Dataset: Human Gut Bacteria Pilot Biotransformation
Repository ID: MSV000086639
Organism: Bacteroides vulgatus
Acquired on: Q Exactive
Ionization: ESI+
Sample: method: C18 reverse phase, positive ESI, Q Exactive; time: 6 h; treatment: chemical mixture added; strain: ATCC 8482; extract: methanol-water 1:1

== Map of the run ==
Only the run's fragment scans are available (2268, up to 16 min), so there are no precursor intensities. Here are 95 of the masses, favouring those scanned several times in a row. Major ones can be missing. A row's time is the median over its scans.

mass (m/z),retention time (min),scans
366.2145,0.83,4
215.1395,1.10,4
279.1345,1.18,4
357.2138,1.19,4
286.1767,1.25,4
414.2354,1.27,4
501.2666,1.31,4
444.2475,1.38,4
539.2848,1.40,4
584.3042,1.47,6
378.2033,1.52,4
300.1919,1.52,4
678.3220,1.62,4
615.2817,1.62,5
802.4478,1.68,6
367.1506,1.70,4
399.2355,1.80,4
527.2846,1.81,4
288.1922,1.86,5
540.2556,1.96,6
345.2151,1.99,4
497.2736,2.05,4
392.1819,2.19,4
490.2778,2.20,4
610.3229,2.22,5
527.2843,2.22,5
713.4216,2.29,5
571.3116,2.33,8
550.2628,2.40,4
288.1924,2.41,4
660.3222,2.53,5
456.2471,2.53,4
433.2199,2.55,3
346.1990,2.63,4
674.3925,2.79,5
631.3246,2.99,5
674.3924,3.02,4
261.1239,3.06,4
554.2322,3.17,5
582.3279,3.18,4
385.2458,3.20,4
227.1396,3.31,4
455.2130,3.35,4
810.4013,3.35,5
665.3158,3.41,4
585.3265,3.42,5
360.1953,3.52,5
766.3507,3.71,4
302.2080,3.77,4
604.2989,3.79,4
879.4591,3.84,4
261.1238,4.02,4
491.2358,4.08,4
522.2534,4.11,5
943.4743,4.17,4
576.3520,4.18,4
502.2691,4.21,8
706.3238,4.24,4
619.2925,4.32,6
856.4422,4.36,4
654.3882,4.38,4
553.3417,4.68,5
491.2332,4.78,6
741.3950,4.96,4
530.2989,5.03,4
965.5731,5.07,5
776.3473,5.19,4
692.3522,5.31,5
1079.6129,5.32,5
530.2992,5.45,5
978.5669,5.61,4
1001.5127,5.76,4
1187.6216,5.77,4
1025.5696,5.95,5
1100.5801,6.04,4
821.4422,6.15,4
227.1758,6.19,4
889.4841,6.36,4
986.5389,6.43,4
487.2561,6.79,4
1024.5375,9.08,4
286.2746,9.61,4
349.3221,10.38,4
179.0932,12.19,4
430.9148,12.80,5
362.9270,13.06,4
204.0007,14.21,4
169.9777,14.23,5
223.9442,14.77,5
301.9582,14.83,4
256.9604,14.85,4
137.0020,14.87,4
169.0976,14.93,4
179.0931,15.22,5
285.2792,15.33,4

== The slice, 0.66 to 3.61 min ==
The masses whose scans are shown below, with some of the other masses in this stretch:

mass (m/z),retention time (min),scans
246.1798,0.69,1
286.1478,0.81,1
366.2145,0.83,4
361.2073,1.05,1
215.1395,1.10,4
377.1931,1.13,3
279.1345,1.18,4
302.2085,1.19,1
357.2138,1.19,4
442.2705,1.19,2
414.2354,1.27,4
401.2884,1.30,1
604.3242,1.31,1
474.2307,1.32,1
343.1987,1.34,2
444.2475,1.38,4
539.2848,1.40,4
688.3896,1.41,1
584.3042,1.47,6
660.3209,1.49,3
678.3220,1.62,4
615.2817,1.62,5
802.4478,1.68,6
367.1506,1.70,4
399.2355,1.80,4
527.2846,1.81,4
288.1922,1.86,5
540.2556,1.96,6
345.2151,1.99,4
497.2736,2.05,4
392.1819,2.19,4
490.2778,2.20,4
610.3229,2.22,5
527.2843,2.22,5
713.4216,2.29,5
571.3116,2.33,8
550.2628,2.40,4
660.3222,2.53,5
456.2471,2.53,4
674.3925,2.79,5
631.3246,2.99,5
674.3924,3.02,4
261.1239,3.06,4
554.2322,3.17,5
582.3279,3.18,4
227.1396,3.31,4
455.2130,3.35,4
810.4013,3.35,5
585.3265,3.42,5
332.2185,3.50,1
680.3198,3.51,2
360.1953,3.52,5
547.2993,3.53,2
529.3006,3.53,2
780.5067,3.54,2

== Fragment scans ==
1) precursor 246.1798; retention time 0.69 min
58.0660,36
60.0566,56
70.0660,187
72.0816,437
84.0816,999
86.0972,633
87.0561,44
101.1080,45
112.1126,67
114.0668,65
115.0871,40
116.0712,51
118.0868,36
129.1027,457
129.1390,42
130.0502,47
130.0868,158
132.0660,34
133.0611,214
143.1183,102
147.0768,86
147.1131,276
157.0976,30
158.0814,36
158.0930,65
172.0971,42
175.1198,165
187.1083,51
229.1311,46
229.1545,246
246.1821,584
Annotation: Precursor loses NH3 to 229.1545. Small ions: 158.0930 C6H12N3O2+, 147.1131 C6H15N2O2+, 147.0768 C5H11N2O3+, 143.1183 C7H15N2O+, 130.0868 C6H12NO2+, 129.1027 C6H13N2O+, 116.0712 C5H10NO2+, 114.0668 C4H8N3O+, 112.1126 C7H14N+.

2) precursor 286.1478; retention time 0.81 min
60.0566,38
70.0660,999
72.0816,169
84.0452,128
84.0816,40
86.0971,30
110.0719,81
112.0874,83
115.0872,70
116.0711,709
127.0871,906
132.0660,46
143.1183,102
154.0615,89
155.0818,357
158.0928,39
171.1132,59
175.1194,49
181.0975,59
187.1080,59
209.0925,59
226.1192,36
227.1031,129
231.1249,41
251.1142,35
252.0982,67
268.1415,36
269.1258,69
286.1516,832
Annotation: Small ions: 127.0871 C6H11N2O+, 116.0711 C5H10NO2+, 115.0872 C5H11N2O+, 112.0874 C5H10N3+, 84.0452 C4H6NO+, 72.0816 C4H10N+, 70.0660 C4H8N+. Often a marker: 70.0660 (proline immonium); isomers are possible.

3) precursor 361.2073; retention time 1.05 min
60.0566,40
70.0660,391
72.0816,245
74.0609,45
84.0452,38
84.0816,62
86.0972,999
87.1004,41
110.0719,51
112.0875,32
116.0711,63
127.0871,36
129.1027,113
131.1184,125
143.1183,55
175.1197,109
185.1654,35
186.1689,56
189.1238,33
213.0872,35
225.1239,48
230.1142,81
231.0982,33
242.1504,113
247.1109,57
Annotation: Tentative composition C15H29N4O6+. A better scan would help confirm this.
Peak assignments:
  242.1504 C11H20N3O3+
  230.1142 C9H16N3O4+
  225.1239 C11H17N2O3+
  175.1197 C6H15N4O2+
  143.1183 C7H15N2O+
  131.1184 C6H15N2O+
  129.1027 C6H13N2O+
  116.0711 C5H10NO2+
  110.0719 C5H8N3+
  86.0972 C5H12N+
  84.0816 C5H10N+
  74.0609 C3H8NO+
  72.0816 C4H10N+
  70.0660 C4H8N+
Ranked candidates for C15H28N4O6 [M+H]+:
  13% Ile-Gln-Thr, CCC(C)C(N)C(=O)NC(CCC(N)=O)C(=O)NC(C(=O)O)C(C)O
  4% Leu-Gln-Thr, CC(C)CC(N)C(=O)NC(CCC(N)=O)C(=O)NC(C(=O)O)C(C)O
  83% not listed

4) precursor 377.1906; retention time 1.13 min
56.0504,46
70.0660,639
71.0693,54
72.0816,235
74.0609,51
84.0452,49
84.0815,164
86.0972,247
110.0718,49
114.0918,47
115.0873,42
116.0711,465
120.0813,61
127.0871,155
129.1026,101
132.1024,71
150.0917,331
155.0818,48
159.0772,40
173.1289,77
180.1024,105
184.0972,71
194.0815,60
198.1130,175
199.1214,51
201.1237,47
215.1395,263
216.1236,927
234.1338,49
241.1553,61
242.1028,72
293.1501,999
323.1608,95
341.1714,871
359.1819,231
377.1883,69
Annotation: Likely formula C16H28N2O8 ([M+H]+, ion C16H29N2O8+). Likely class: Carboxylic acids and derivatives.
Peak assignments:
  359.1819 C16H27N2O7+ loss of H2O
  341.1714 C16H25N2O6+ loss of 2 H2O
  323.1608 C16H23N2O5+ loss of 3 H2O
  293.1501 C15H21N2O4+
  242.1028 C11H16NO5+
  241.1553 C12H21N2O3+
  234.1338 C10H20NO5+
  216.1236 C10H18NO4+
  215.1395 C10H19N2O3+
  201.1237 C9H17N2O3+
  198.1130 C10H16NO3+
  194.0815 C10H12NO3+
  184.0972 C9H14NO3+
  180.1024 C10H14NO2+
  173.1289 C8H17N2O2+
  155.0818 C7H11N2O2+
  150.0917 C9H12NO+
  132.1024 C6H14NO2+
  129.1026 C6H13N2O+
  127.0871 C6H11N2O+
  120.0813 C8H10N+
  116.0711 C5H10NO2+
  115.0873 C5H11N2O+
  114.0918 C6H12NO+
  86.0972 C5H12N+
  84.0815 C5H10N+
  84.0452 C4H6NO+
  74.0609 C3H8NO+
  72.0816 C4H10N+
  70.0660 C4H8N+
  56.0504 C3H6N+
Ranked candidates for C16H28N2O8 [M+H]+:
  9% CC(C)C(NCC(=O)C(O)C(O)C(O)CO)C(=O)N1CCCC1C(=O)O (in silico)
  5% CC(C)C(NCC1(O)OC(CO)C(O)C1O)C(=O)N1CCCC1C(=O)O (in silico)
  86% not listed

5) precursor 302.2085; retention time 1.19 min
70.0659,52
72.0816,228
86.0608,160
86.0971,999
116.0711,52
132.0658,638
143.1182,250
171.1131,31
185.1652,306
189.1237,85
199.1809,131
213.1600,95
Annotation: Tentative composition C14H28N3O4+.
Peak assignments:
  213.1600 C11H21N2O2+ loss of C3H7NO2
  199.1809 C11H23N2O+
  189.1237 C8H17N2O3+
  185.1652 C10H21N2O+
  143.1182 C7H15N2O+
  132.0658 C5H10NO3+
  116.0711 C5H10NO2+
  86.0971 C5H12N+
  86.0608 C4H8NO+
  72.0816 C4H10N+
  70.0659 C4H8N+

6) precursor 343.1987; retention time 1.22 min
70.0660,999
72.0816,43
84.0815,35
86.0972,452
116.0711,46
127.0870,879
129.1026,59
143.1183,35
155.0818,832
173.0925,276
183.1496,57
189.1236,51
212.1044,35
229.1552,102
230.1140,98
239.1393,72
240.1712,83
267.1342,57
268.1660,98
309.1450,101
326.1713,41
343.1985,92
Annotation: Likely formula C15H26N4O5 ([M+H]+, ion C15H27N4O5+).
Peak assignments:
  343.1985 precursor
  326.1713 C15H24N3O5+ loss of NH3
  268.1660 C13H22N3O3+ loss of C2H5NO2
  267.1342 C13H19N2O4+ loss of C2H8N2O
  240.1712 C12H22N3O2+
  239.1393 C12H19N2O3+
  230.1140 C9H16N3O4+
  229.1552 C11H21N2O3+
  189.1236 C8H17N2O3+
  183.1496 C10H19N2O+
  173.0925 C7H13N2O3+
  155.0818 C7H11N2O2+
  129.1026 C6H13N2O+
  127.0870 C6H11N2O+
  116.0711 C5H10NO2+
  86.0972 C5H12N+
  72.0816 C4H10N+
  70.0660 C4H8N+

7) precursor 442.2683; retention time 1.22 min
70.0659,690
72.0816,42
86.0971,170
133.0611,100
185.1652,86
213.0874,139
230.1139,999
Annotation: Likely formula C20H35N5O6 ([M+H]+, ion C20H36N5O6+).
Peak assignments:
  230.1139 C9H16N3O4+
  213.0874 C9H13N2O4+
  185.1652 C10H21N2O+
  133.0611 C4H9N2O3+
  86.0971 C5H12N+
  72.0816 C4H10N+
  70.0659 C4H8N+
Ranked candidates for C20H35N5O6 [M+H]+:
  7% CC(C)CC(N)C(=O)NC(C(=O)N1CCCC1C(=O)NC(CC(N)=O)C(=O)O)C(C)C (in silico)
  4% CCC(C)C(N)C(=O)NC(C(=O)N1CCCC1C(=O)NC(CC(N)=O)C(=O)O)C(C)C (in silico)
  89% not listed

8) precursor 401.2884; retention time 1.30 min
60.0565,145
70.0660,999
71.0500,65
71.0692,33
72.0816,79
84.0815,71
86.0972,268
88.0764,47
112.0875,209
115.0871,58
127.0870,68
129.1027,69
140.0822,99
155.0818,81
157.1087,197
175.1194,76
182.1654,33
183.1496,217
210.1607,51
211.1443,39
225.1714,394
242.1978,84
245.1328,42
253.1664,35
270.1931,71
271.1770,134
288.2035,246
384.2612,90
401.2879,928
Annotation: Likely formula C18H36N6O4 ([M+H]+, ion C18H37N6O4+).
Peak assignments:
  401.2879 precursor
  384.2612 C18H34N5O4+ loss of NH3
  288.2035 C12H26N5O3+
  271.1770 C12H23N4O3+
  270.1931 C12H24N5O2+
  242.1978 C11H24N5O+
  225.1714 C11H21N4O+
  210.1607 C11H20N3O+
  183.1496 C10H19N2O+
  175.1194 C6H15N4O2+
  157.1087 C6H13N4O+
  155.0818 C7H11N2O2+
  140.0822 C6H10N3O+
  129.1027 C6H13N2O+
  127.0870 C6H11N2O+
  115.0871 C5H11N2O+
  112.0875 C5H10N3+
  88.0764 C4H10NO+
  86.0972 C5H12N+
  84.0815 C5H10N+
  72.0816 C4H10N+
  71.0500 C4H7O+
  70.0660 C4H8N+
Ranked candidates for C18H36N6O4 [M+H]+:
  8% Arg-Ile-Ile, CCC(C)C(NC(=O)C(NC(=O)C(N)CCCN=C(N)N)C(C)CC)C(=O)O
  4% Arg-Ile-Leu, CCC(C)C(NC(=O)C(N)CCCN=C(N)N)C(=O)NC(CC(C)C)C(=O)O
  4% Arg-Leu-Ile, CCC(C)C(NC(=O)C(CC(C)C)NC(=O)C(N)CCCN=C(N)N)C(=O)O
  84% not listed

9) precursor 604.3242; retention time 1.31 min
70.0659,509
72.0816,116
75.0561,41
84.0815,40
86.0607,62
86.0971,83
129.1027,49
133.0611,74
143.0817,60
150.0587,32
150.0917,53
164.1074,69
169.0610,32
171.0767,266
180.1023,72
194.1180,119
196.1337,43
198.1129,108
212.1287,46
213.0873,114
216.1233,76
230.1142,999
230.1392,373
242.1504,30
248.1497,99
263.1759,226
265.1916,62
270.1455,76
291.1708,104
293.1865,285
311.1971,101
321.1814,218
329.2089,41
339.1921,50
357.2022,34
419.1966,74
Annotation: Small ions: 171.0767 C7H11N2O3+, 164.1074 C10H14NO+, 150.0917 C9H12NO+, 143.0817 C6H11N2O2+, 86.0971 C5H12N+, 86.0607 C4H8NO+, 72.0816 C4H10N+, 70.0659 C4H8N+. Often a marker: 70.0659 (proline immonium); isomers are possible. Ranked ion formulas (unconfirmed): C31H46N3O9+ 0.22.

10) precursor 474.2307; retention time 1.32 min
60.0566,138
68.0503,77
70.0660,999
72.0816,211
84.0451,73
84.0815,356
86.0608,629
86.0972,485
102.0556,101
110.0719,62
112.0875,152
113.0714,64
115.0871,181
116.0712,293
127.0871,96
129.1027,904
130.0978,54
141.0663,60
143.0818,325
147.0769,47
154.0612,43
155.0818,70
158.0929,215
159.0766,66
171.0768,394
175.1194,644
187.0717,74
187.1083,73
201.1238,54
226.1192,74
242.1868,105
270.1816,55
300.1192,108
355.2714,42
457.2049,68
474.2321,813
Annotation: Likely formula C18H31N7O8 ([M+H]+, ion C18H32N7O8+). Likely class: Polypeptides.
Peak assignments:
  474.2321 precursor
  457.2049 C18H29N6O8+ loss of NH3
  300.1192 C12H18N3O6+
  270.1816 C13H24N3O3+
  242.1868 C12H24N3O2+
  226.1192 C10H16N3O3+
  201.1238 C9H17N2O3+
  187.1083 C8H15N2O3+
  187.0717 C7H11N2O4+
  175.1194 C6H15N4O2+
  171.0768 C7H11N2O3+
  159.0766 C6H11N2O3+
  158.0929 C6H12N3O2+
  155.0818 C7H11N2O2+
  154.0612 C6H8N3O2+
  147.0769 C5H11N2O3+
  143.0818 C6H11N2O2+
  141.0663 C6H9N2O2+
  130.0978 C5H12N3O+
  129.1027 C6H13N2O+
  127.0871 C6H11N2O+
  116.0712 C5H10NO2+
  115.0871 C5H11N2O+
  113.0714 C5H9N2O+
  112.0875 C5H10N3+
  110.0719 C5H8N3+
  102.0556 C4H8NO2+
  86.0972 C5H12N+
  86.0608 C4H8NO+
  84.0815 C5H10N+
  84.0451 C4H6NO+
  72.0816 C4H10N+
  70.0660 C4H8N+
  68.0503 C4H6N+

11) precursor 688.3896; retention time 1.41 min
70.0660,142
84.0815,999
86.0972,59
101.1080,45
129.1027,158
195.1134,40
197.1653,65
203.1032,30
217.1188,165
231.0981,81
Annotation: The ion is C30H54N7O11+.
Peak assignments:
  231.0981 C9H15N2O5+
  217.1188 C9H17N2O4+
  197.1653 C11H21N2O+
  129.1027 C6H13N2O+
  101.1080 C5H13N2+
  86.0972 C5H12N+
  84.0815 C5H10N+
  70.0660 C4H8N+

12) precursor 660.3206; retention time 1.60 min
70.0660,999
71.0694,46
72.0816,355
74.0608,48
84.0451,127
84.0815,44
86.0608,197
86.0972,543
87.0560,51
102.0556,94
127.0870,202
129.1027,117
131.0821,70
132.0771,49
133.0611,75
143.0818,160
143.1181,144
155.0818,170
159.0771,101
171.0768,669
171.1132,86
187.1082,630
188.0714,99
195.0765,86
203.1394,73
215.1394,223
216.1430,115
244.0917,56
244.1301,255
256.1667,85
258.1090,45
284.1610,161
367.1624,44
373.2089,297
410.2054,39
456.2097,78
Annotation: Likely formula C27H45N7O12 ([M+H]+, ion C27H46N7O12+). A better scan would help confirm this.
Peak assignments:
  284.1610 C13H22N3O4+
  258.1090 C10H16N3O5+
  256.1667 C12H22N3O3+
  244.1301 C10H18N3O4+
  215.1394 C10H19N2O3+
  203.1394 C9H19N2O3+
  195.0765 C9H11N2O3+
  188.0714 C11H10NO2+
  187.1082 C8H15N2O3+
  171.1132 C8H15N2O2+
  171.0768 C7H11N2O3+
  159.0771 C6H11N2O3+
  155.0818 C7H11N2O2+
  143.1181 C7H15N2O+
  143.0818 C6H11N2O2+
  133.0611 C4H9N2O3+
  132.0771 C4H10N3O2+
  131.0821 C5H11N2O2+
  129.1027 C6H13N2O+
  127.0870 C6H11N2O+
  102.0556 C4H8NO2+
  87.0560 C3H7N2O+
  86.0972 C5H12N+
  86.0608 C4H8NO+
  84.0815 C5H10N+
  84.0451 C4H6NO+
  74.0608 C3H8NO+
  72.0816 C4H10N+
  70.0660 C4H8N+

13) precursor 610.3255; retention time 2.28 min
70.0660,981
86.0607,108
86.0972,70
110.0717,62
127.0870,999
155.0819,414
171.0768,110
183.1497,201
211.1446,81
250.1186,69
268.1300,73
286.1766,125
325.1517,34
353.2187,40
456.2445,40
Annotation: Tentative composition C32H44N5O7+. The call may need more than this one scan.
Peak assignments:
  353.2187 C17H29N4O4+
  286.1766 C13H24N3O4+
  268.1300 C12H18N3O4+
  250.1186 C12H16N3O3+
  211.1446 C11H19N2O2+
  183.1497 C10H19N2O+
  171.0768 C7H11N2O3+
  155.0819 C7H11N2O2+
  127.0870 C6H11N2O+
  110.0717 C5H8N3+
  86.0972 C5H12N+
  86.0607 C4H8NO+
  70.0660 C4H8N+
Ranked candidates for C32H43N5O7 [M+H]+:
  7% CC(C)CC(NC(=O)C(Cc1ccccc1)NC(=O)C(CO)NC(=O)C(N)Cc1ccccc1)C(=O)N1CCCC1C(=O)O (in silico)
  3% CCC(C)C(NC(=O)C(Cc1ccccc1)NC(=O)C(CO)NC(=O)C(N)Cc1ccccc1)C(=O)N1CCCC1C(=O)O (in silico)
  90% not listed

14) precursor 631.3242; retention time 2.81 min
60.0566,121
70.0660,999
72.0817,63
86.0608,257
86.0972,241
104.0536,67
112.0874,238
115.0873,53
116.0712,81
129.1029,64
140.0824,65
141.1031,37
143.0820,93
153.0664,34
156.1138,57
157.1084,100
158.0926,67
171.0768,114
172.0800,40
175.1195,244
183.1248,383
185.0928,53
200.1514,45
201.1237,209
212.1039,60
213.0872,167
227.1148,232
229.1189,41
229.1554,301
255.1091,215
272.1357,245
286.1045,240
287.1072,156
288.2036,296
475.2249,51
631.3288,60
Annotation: Likely formula C26H46N8O8S ([M+H]+, ion C26H47N8O8S+).
Peak assignments:
  631.3288 precursor
  288.2036 C12H26N5O3+
  229.1554 C11H21N2O3+
  227.1148 C9H15N4O3+
  213.0872 C9H13N2O4+
  212.1039 C9H14N3O3+
  201.1237 C9H17N2O3+
  200.1514 C8H18N5O+
  183.1248 C8H15N4O+
  175.1195 C6H15N4O2+
  171.0768 C7H11N2O3+
  158.0926 C6H12N3O2+
  157.1084 C6H13N4O+
  156.1138 C7H14N3O+
  143.0820 C6H11N2O2+
  140.0824 C6H10N3O+
  129.1029 C6H13N2O+
  116.0712 C5H10NO2+
  115.0873 C5H11N2O+
  112.0874 C5H10N3+
  104.0536 C4H10NS+
  86.0972 C5H12N+
  86.0608 C4H8NO+
  72.0817 C4H10N+
  70.0660 C4H8N+
Ranked candidates for C26H46N8O8S [M+H]+:
  11% CSCCC(NC(=O)C(CC(=O)O)NC(=O)C(N)CCCNC(=N)N)C(=O)N1CCCC1C(=O)NC(CC(C)C)C(=O)O (in silico)
  89% not listed

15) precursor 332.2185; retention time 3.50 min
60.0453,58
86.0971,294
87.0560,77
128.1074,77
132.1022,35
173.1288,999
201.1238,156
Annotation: Likely formula C15H29N3O5 ([M+H]+, ion C15H30N3O5+). Likely class: Carboxylic acids and derivatives.
Peak assignments:
  201.1238 C9H17N2O3+
  173.1288 C8H17N2O2+
  128.1074 C7H14NO+
  87.0560 C3H7N2O+
  86.0971 C5H12N+
  60.0453 C2H6NO+
Ranked candidates for C15H29N3O5 [M+H]+:
  16% Ser-Ile-Ile, CCC(C)C(NC(=O)C(NC(=O)C(N)CO)C(C)CC)C(=O)O
  10% Ser-Ile-Leu, CCC(C)C(NC(=O)C(N)CO)C(=O)NC(CC(C)C)C(=O)O
  4% Ser-Leu-Leu, CC(C)CC(NC(=O)C(CC(C)C)NC(=O)C(N)CO)C(=O)O
  4% Ser-Leu-Ile, CCC(C)C(NC(=O)C(CC(C)C)NC(=O)C(N)CO)C(=O)O
  66% not listed

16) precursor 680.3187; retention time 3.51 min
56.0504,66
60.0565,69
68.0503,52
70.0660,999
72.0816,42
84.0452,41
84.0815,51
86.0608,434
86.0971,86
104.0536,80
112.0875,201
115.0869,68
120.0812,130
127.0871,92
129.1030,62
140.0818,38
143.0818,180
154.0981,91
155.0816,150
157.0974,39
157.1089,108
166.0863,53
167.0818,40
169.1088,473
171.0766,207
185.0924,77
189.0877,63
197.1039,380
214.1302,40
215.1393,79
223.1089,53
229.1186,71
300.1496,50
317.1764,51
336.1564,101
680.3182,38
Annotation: Small ions: 171.0766 C7H11N2O3+, 169.1088 C7H13N4O+, 157.1089 C6H13N4O+, 154.0981 C7H12N3O+, 143.0818 C6H11N2O2+, 129.1030 C6H13N2O+, 127.0871 C6H11N2O+, 120.0812 C8H10N+, 115.0869 C5H11N2O+, 112.0875 C5H10N3+, 86.0971 C5H12N+, 86.0608 C4H8NO+, 84.0815 C5H10N+, 70.0660 C4H8N+, 68.0503 C4H6N+. Often a marker: 70.0660 (proline immonium); isomers are possible.

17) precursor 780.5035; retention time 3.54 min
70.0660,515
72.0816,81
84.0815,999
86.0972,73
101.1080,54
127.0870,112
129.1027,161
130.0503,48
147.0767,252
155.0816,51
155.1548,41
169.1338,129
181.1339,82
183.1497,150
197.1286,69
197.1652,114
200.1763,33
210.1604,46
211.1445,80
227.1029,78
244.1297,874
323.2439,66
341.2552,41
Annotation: Small ions: 147.0767 C5H11N2O3+, 129.1027 C6H13N2O+, 127.0870 C6H11N2O+, 101.1080 C5H13N2+, 86.0972 C5H12N+, 84.0815 C5H10N+, 72.0816 C4H10N+, 70.0660 C4H8N+. Often a marker: 84.0815 (lysine or pipecolate immonium), 70.0660 (proline immonium); isomers are possible.

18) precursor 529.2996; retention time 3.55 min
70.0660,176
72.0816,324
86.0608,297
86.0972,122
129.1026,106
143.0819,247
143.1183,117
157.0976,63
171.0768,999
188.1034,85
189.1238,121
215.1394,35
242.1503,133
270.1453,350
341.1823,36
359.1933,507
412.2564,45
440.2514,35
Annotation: Likely formula C23H40N6O8 ([M+H]+, ion C23H41N6O8+). Likely class: Carboxylic acids and derivatives.
Peak assignments:
  412.2564 C19H34N5O5+
  359.1933 C15H27N4O6+
  270.1453 C12H20N3O4+
  242.1503 C11H20N3O3+
  189.1238 C8H17N2O3+
  188.1034 C7H14N3O3+
  171.0768 C7H11N2O3+
  157.0976 C7H13N2O2+
  143.1183 C7H15N2O+
  143.0819 C6H11N2O2+
  129.1026 C6H13N2O+
  86.0972 C5H12N+
  86.0608 C4H8NO+
  72.0816 C4H10N+
  70.0660 C4H8N+

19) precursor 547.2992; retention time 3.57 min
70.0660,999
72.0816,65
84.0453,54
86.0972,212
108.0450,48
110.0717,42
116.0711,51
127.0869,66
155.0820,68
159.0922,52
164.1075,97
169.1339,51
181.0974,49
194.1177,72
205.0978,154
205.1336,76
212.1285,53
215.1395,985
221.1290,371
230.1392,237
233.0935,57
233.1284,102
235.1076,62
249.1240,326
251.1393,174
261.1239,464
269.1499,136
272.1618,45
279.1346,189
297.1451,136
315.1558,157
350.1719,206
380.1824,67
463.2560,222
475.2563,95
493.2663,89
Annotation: Small ions: 169.1339 C9H17N2O+, 164.1075 C10H14NO+, 159.0922 C10H11N2+, 155.0820 C7H11N2O2+, 127.0869 C6H11N2O+, 116.0711 C5H10NO2+, 86.0972 C5H12N+, 84.0453 C4H6NO+, 72.0816 C4H10N+, 70.0660 C4H8N+. Often a marker: 86.0972 (leucine or isoleucine immonium), 70.0660 (proline immonium); isomers are possible.

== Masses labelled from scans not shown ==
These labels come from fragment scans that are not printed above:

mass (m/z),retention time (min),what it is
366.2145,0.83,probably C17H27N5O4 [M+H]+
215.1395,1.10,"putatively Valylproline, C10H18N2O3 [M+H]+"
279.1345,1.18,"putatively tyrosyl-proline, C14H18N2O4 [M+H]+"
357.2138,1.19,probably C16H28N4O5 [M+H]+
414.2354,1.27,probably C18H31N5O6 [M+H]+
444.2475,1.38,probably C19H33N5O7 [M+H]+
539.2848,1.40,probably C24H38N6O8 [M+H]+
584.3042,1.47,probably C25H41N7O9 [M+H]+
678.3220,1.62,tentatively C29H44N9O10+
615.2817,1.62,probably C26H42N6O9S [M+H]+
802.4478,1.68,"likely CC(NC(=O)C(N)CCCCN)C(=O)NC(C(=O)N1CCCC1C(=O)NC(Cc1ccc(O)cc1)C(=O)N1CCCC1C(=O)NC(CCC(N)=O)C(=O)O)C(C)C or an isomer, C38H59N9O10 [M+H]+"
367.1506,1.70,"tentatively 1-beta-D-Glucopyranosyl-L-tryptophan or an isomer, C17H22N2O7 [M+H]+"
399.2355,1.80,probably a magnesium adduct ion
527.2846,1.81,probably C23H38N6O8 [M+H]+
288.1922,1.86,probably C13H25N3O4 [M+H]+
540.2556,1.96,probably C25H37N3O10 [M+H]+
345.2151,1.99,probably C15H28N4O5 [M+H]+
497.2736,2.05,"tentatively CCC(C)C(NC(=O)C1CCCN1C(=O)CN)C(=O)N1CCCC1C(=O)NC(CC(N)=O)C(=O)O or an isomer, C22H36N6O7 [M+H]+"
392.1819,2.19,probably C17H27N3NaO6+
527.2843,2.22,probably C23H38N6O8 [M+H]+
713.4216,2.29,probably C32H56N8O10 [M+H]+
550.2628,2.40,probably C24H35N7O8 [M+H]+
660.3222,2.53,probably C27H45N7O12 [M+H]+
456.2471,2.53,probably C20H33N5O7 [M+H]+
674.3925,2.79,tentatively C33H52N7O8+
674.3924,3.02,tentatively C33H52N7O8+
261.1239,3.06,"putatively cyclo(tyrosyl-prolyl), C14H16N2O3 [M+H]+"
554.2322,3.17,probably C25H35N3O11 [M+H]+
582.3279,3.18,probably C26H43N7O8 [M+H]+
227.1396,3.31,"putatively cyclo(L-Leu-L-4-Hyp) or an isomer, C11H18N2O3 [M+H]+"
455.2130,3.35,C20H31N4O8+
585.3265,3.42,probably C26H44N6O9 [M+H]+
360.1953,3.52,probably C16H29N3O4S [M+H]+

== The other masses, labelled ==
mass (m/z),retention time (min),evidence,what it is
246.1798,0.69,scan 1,unassigned
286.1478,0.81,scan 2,unassigned
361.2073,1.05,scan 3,tentatively C15H29N4O6+
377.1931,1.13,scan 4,probably C16H28N2O8 [M+H]+
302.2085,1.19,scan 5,tentatively C14H28N3O4+
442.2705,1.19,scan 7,probably C20H35N5O6 [M+H]+
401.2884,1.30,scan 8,probably C18H36N6O4 [M+H]+
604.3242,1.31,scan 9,unassigned
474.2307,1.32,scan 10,probably C18H31N7O8 [M+H]+
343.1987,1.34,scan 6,probably C15H26N4O5 [M+H]+
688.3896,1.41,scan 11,C30H54N7O11+
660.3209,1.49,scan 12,probably C27H45N7O12 [M+H]+
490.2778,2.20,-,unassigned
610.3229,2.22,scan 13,tentatively C32H44N5O7+
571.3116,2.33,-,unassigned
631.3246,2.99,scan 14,probably C26H46N8O8S [M+H]+
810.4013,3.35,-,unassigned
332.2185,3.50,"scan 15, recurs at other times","probably C15H29N3O5 [M+H]+ (perhaps background, or a peak's tail)"
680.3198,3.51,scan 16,unassigned
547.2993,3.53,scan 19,unassigned
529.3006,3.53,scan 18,probably C23H40N6O8 [M+H]+
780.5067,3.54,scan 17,unassigned